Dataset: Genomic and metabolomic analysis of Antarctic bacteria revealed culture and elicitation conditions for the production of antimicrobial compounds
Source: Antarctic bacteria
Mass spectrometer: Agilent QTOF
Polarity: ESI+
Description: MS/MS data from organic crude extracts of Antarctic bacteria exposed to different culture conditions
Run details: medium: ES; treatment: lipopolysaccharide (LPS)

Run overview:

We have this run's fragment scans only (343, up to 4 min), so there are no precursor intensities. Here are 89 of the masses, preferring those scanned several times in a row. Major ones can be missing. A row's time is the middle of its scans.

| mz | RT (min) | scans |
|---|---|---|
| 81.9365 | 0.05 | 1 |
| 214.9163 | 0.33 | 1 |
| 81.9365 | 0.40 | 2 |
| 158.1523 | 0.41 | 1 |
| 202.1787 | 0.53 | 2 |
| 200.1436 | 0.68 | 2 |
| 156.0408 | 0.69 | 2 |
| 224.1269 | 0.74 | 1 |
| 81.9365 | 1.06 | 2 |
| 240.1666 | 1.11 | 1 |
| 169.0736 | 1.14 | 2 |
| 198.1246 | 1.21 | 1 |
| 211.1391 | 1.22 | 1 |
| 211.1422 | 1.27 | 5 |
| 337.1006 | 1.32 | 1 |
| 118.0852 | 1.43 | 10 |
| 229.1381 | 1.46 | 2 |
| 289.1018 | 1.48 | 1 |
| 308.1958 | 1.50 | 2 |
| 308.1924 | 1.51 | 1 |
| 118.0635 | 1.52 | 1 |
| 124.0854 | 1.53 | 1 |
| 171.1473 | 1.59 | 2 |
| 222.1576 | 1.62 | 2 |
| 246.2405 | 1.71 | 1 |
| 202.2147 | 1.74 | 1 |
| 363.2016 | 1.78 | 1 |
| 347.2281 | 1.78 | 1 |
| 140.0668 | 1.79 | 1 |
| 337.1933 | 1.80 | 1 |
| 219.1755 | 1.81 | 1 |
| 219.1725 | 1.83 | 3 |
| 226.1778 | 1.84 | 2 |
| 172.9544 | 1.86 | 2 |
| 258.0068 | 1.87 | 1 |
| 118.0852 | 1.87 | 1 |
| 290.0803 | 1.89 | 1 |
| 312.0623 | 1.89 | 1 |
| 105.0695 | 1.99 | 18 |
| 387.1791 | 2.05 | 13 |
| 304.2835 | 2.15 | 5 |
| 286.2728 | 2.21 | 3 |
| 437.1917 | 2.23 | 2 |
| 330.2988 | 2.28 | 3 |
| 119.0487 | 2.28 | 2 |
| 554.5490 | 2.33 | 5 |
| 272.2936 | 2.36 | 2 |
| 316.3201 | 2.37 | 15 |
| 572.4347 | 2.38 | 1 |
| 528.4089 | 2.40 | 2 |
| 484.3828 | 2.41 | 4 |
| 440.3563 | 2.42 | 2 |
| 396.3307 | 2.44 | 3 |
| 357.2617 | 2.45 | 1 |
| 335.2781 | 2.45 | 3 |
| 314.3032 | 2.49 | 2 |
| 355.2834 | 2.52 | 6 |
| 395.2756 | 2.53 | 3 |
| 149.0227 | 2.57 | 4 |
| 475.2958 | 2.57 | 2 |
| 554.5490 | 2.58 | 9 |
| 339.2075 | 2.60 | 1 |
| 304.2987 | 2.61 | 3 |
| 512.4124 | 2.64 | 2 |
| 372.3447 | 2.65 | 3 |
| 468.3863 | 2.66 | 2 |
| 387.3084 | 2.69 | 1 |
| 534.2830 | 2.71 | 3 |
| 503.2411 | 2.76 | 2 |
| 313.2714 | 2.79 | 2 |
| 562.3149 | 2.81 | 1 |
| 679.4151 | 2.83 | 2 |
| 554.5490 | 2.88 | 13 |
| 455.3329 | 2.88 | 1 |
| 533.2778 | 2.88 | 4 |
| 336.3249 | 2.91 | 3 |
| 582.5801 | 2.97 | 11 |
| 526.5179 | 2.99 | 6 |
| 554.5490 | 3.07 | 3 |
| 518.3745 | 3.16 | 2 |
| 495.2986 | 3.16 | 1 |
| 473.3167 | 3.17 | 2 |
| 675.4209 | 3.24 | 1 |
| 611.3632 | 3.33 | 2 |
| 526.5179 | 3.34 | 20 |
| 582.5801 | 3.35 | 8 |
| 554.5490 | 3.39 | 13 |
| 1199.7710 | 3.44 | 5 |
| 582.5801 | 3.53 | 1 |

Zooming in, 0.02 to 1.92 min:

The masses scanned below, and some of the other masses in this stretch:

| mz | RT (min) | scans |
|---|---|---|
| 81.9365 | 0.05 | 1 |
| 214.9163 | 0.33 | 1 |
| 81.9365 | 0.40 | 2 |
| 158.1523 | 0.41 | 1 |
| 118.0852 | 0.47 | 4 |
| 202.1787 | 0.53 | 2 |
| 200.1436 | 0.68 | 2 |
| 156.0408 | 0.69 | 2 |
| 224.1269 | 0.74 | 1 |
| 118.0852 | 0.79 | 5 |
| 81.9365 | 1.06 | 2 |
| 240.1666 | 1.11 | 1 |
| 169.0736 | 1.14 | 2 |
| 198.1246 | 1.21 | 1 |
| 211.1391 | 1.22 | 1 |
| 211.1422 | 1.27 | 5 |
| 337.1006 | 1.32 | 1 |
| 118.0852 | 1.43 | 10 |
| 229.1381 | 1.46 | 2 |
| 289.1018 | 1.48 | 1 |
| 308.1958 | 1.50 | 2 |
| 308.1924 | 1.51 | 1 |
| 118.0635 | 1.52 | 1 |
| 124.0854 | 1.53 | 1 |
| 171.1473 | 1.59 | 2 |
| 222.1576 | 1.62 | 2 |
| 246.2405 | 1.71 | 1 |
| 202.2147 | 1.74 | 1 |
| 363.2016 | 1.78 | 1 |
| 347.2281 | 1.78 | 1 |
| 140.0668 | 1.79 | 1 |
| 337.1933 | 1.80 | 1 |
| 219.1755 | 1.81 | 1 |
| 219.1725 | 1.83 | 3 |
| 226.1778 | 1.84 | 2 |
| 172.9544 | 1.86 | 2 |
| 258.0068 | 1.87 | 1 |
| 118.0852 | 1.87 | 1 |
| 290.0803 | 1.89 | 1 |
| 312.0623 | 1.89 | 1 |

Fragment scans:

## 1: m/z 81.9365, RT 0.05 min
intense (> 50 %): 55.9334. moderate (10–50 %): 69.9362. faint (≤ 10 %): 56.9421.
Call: Reads as inorganic or metal-containing ion. (p = 0.80)

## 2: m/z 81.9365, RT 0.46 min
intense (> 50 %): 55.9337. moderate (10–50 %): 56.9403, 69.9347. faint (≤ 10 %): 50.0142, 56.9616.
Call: Reads as inorganic or metal-containing ion. (p = 0.80)

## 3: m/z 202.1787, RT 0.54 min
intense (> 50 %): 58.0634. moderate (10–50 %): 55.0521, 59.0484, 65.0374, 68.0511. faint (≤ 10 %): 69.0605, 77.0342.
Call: Tentative composition C11H24NO2+. (p = 0.78).
Peak formulas, by exact mass:
58.0634 C3H8N+
59.0484 C3H7O+
65.0374 C5H5+

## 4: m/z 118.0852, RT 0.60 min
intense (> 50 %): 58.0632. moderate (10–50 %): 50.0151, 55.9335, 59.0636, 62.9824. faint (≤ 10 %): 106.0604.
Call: The ion is C5H12NO2+. A better scan would help confirm this. Much of the strong signal is not assigned to this ion.

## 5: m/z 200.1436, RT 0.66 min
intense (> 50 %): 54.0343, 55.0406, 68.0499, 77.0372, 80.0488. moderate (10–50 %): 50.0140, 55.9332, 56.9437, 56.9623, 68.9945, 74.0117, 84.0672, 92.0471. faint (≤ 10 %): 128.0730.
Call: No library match. Ranked ion formulas (unconfirmed): C14H18N+ 0.91. Top candidate: [M+H]+ of C14H17N. If C14H18N+: fragment formulas: 80.0488 C5H6N+, 77.0372 C6H5+, 68.0499 C4H6N+, 54.0343 C3H4N+.

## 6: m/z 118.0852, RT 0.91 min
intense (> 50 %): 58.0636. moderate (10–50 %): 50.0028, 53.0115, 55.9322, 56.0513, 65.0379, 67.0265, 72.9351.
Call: Tentative composition C5H12NO2+.

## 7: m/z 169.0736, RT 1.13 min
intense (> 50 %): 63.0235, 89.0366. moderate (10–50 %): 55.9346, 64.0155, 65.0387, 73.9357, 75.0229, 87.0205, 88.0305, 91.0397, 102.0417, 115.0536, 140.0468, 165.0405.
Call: Ion C11H9N2+, likely [M+H]+ of C11H8N2; structure open. A better scan would help confirm this. (p = 0.90).
Peak formulas, by exact mass:
63.0235 C5H3+
65.0387 C5H5+
89.0366 C7H5+ (C4H4N2 lost)
115.0536 C9H7+ (C2H2N2 lost)
Candidates for C11H8N2 [M+H]+, with the chance of each:
Norharman, c1ccc2c(c1)[nH]c1cnccc12: 0.48
C1=Cc2c[nH]c3cccc(c23)C=N1: 0.04
not listed: 0.48

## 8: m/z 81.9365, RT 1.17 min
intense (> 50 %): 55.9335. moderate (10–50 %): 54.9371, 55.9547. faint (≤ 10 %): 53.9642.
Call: Reads as inorganic or metal-containing ion. A better scan would help confirm this. (p = 0.78)

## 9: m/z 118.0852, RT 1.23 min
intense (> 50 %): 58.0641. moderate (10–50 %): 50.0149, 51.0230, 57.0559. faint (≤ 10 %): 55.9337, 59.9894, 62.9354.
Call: Tentative composition C5H12NO2+. (p = 0.56).
Peak formulas, by exact mass:
51.0230 C4H3+
58.0641 C3H8N+ (C2H4O2 lost)

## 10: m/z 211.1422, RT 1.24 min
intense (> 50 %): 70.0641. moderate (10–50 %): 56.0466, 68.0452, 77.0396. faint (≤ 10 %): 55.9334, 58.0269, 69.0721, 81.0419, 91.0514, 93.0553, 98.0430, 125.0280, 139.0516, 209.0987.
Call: [M+H]+ of C11H18N2O2; a weak lead is Cyclo(proline-leucine), CC(C)CC1NC(=O)C2CCCN2C1=O or something close to it. A better scan would help confirm this. (p = 0.57).
Peak formulas, by exact mass:
70.0641 C4H8N+
77.0396 C6H5+

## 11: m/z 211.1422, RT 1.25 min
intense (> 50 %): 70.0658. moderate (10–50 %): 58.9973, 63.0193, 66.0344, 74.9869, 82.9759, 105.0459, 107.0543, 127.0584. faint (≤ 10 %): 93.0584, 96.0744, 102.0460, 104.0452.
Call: Ion C11H19N2O2+, likely [M+H]+ of C11H18N2O2; structure open. A better scan would help confirm this. (p = 0.89).
Peak formulas, by exact mass:
66.0344 C4H4N+
70.0658 C4H8N+
105.0459 C6H5N2+
Candidates for C11H18N2O2 [M+H]+, with the chance of each:
Cyclo(proline-leucine), CC(C)CC1NC(=O)C2CCCN2C1=O: 0.41
not listed: 0.59

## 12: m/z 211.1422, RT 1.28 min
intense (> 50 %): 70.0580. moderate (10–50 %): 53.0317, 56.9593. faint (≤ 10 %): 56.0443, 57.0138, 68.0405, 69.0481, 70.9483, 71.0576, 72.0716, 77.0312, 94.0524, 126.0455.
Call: The ion is C11H19N2O2+. A better scan would help confirm this. Much of the strong signal is not assigned to this ion.

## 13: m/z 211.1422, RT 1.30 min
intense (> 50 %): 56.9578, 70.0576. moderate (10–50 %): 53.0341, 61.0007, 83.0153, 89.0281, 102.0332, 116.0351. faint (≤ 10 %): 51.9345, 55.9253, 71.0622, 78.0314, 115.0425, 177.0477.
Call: Tentative composition C11H19N2O2+. A better scan would help confirm this. Much of the strong signal is not assigned to this ion.

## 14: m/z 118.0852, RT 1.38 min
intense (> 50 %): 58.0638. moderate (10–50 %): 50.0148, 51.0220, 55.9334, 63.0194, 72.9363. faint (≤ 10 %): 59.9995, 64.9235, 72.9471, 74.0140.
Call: Tentative composition C5H12NO2+. (p = 0.56).
Peak formulas, by exact mass:
51.0220 C4H3+
58.0638 C3H8N+ (C2H4O2 lost)

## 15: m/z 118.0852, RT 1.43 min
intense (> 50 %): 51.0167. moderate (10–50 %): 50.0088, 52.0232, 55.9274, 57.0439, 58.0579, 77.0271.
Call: The ion is C5H12NO2+. A better scan would help confirm this. Much of the strong signal is not assigned to this ion.

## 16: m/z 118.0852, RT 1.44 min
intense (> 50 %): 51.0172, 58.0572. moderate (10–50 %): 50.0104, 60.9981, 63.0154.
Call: The ion is C5H12NO2+. A better scan would help confirm this. Much of the strong signal is not assigned to this ion.

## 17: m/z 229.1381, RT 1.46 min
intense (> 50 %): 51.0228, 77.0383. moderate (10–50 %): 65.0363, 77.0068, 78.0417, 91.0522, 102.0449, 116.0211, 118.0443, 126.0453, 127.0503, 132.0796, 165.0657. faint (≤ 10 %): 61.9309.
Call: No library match. No confident formula.

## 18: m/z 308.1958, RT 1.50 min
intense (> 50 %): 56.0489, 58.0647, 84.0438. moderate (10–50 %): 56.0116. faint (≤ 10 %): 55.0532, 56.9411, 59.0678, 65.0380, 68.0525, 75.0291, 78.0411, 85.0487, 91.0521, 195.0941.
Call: Tentative composition C16H26N3O3+. (p = 0.53).
Peak formulas, by exact mass:
55.0532 C4H7+
56.0116 C2H2NO+
56.0489 C3H6N+
58.0647 C3H8N+
65.0380 C5H5+
84.0438 C4H6NO+

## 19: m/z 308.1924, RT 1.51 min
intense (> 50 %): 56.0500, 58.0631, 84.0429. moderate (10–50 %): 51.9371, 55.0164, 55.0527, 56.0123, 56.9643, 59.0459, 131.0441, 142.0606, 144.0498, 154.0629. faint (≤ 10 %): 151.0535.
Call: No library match. No confident formula. By mass alone: 56.0500 C3H6N+, 56.0123 C2H2NO+, 55.0527 C4H7+, 55.0164 C3H3O+.

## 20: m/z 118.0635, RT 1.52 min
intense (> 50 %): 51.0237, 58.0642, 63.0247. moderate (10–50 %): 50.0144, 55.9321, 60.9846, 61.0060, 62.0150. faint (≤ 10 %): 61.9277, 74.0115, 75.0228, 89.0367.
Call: The ion is C8H8N+.

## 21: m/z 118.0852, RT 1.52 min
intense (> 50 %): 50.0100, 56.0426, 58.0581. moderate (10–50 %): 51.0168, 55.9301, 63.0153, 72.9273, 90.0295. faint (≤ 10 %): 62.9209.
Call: Tentative composition C5H12NO2+. Much of the strong signal is not assigned to this ion.

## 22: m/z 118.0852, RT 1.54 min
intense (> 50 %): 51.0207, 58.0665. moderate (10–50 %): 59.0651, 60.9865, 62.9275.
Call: Tentative composition C5H12NO2+. Much of the strong signal is not assigned to this ion.

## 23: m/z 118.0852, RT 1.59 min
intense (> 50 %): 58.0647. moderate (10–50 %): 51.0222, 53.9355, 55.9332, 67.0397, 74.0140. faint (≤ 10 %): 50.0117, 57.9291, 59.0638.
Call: The ion is C5H12NO2+. A better scan would help confirm this. (p = 0.98).
Peak formulas, by exact mass:
51.0222 C4H3+
58.0647 C3H8N+ (C2H4O2 lost)

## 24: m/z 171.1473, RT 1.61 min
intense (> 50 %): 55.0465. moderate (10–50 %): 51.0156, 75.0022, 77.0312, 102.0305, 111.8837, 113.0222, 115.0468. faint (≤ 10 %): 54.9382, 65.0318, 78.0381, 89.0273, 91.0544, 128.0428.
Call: Tentative composition C9H19N2O+. A better scan would help confirm this. Much of the strong signal is not assigned to this ion.

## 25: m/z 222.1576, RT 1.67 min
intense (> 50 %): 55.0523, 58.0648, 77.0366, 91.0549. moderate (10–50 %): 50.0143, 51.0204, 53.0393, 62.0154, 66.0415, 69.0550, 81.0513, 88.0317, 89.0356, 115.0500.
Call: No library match. No confident formula. By mass alone: 58.0648 C3H8N+, 53.0393 C4H5+.

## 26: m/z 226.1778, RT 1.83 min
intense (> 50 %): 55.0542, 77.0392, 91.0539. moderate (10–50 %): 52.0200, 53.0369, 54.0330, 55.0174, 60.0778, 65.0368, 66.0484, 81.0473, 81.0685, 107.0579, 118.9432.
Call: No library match. Ranked ion formulas (unconfirmed): C13H24NO2+ 0.32. By mass alone: 55.0542 C4H7+, 55.0174 C3H3O+, 54.0330 C3H4N+.

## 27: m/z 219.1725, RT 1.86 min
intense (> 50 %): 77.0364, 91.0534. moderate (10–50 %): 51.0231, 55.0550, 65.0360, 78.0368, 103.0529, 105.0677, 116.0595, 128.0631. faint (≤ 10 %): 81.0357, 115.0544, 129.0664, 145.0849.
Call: The ion is C15H23O+. A better scan would help confirm this. Much of the strong signal is not assigned to this ion.

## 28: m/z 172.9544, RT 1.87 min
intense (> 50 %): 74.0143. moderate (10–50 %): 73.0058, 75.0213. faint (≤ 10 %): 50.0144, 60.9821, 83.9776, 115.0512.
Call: Reads as inorganic or metal-containing ion. A better scan would help confirm this. (p = 0.68)

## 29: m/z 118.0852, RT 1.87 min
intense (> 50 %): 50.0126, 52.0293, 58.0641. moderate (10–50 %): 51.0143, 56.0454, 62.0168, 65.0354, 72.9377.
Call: Tentative composition C5H12NO2+. A better scan would help confirm this. Much of the strong signal is not assigned to this ion.

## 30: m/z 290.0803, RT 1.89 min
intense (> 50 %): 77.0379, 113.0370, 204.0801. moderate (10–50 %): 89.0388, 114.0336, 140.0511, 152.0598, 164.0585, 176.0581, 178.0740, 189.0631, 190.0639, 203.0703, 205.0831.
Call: Likely 2-(3-Hydroxyquinolin-2-yl)indene-1,3-dione, O=C1c2ccccc2C(=O)C1c1nc2ccccc2cc1O (C18H11NO3, [M+H]+). Much of the strong signal is not assigned to this ion.

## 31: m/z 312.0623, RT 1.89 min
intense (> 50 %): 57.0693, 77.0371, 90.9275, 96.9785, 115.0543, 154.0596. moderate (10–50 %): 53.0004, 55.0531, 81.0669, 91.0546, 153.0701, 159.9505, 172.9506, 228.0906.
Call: Appears at about the same time as scan 30, and together they fit one molecule, C18H11NO3, as [M+H]+ there and [M+Na]+ here. The ion is then C18H11NNaO3+.

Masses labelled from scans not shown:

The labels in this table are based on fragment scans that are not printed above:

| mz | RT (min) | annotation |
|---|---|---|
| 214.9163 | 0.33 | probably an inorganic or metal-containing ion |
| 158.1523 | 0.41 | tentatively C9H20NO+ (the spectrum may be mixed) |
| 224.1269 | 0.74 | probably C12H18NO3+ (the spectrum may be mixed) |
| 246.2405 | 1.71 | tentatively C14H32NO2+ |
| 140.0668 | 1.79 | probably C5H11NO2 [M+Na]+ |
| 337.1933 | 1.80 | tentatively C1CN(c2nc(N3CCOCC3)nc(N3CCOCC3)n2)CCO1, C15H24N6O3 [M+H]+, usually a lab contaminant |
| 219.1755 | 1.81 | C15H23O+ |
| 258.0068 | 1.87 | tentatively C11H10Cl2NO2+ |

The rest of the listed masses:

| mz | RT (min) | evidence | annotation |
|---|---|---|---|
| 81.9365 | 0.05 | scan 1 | probably an inorganic or metal-containing ion |
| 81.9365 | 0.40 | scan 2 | probably an inorganic or metal-containing ion |
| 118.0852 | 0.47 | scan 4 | probably C5H12NO2+ (the spectrum may be mixed) |
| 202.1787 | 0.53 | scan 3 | tentatively C11H24NO2+ |
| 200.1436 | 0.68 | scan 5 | unlabelled |
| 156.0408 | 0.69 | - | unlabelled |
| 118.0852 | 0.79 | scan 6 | tentatively C5H12NO2+ |
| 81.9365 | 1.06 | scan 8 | probably an inorganic or metal-containing ion |
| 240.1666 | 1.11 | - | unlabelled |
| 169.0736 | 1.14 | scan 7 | probably C11H8N2 [M+H]+ |
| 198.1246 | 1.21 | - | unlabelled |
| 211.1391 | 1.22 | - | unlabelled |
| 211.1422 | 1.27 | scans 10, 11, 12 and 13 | tentatively Cyclo(proline-leucine) or an isomer, C11H18N2O2 [M+H]+ |
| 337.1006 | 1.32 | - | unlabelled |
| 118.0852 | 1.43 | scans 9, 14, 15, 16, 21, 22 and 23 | tentatively C5H12NO2+ |
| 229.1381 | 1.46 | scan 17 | unlabelled |
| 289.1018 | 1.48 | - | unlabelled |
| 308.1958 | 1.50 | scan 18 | tentatively C16H26N3O3+ |
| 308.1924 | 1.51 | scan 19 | unlabelled |
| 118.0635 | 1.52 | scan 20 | probably C8H8N+ |
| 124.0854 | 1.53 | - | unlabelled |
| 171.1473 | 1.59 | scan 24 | tentatively C9H19N2O+ (the spectrum may be mixed) |
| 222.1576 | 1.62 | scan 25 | unlabelled |
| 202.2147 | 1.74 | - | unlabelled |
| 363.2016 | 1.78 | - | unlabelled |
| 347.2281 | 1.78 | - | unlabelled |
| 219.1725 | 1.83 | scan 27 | probably C15H23O+ (the spectrum may be mixed) |
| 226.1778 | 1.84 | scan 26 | unlabelled |
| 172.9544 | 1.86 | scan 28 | probably an inorganic or metal-containing ion |
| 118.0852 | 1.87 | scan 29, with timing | probably [M+H]+ of the molecule that gives 140.0668 (C5H11NO2) |
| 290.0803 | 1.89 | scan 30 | likely 2-(3-Hydroxyquinolin-2-yl)indene-1,3-dione, C18H11NO3 [M+H]+ (the spectrum may be mixed) |
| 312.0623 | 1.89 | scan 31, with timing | probably [M+Na]+ of the molecule that gives 290.0803 (likely 2-(3-Hydroxyquinolin-2-yl)indene-1,3-dione) |

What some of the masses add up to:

- At 1.79 min, 2 masses probably come from one molecule, C5H11NO2: 140.0668 [M+Na]+ and 118.0852 [M+H]+.
- At 1.89 min, 2 masses probably come from one molecule, likely 2-(3-Hydroxyquinolin-2-yl)indene-1,3-dione (C18H11NO3): 290.0803 [M+H]+ and 312.0623 [M+Na]+.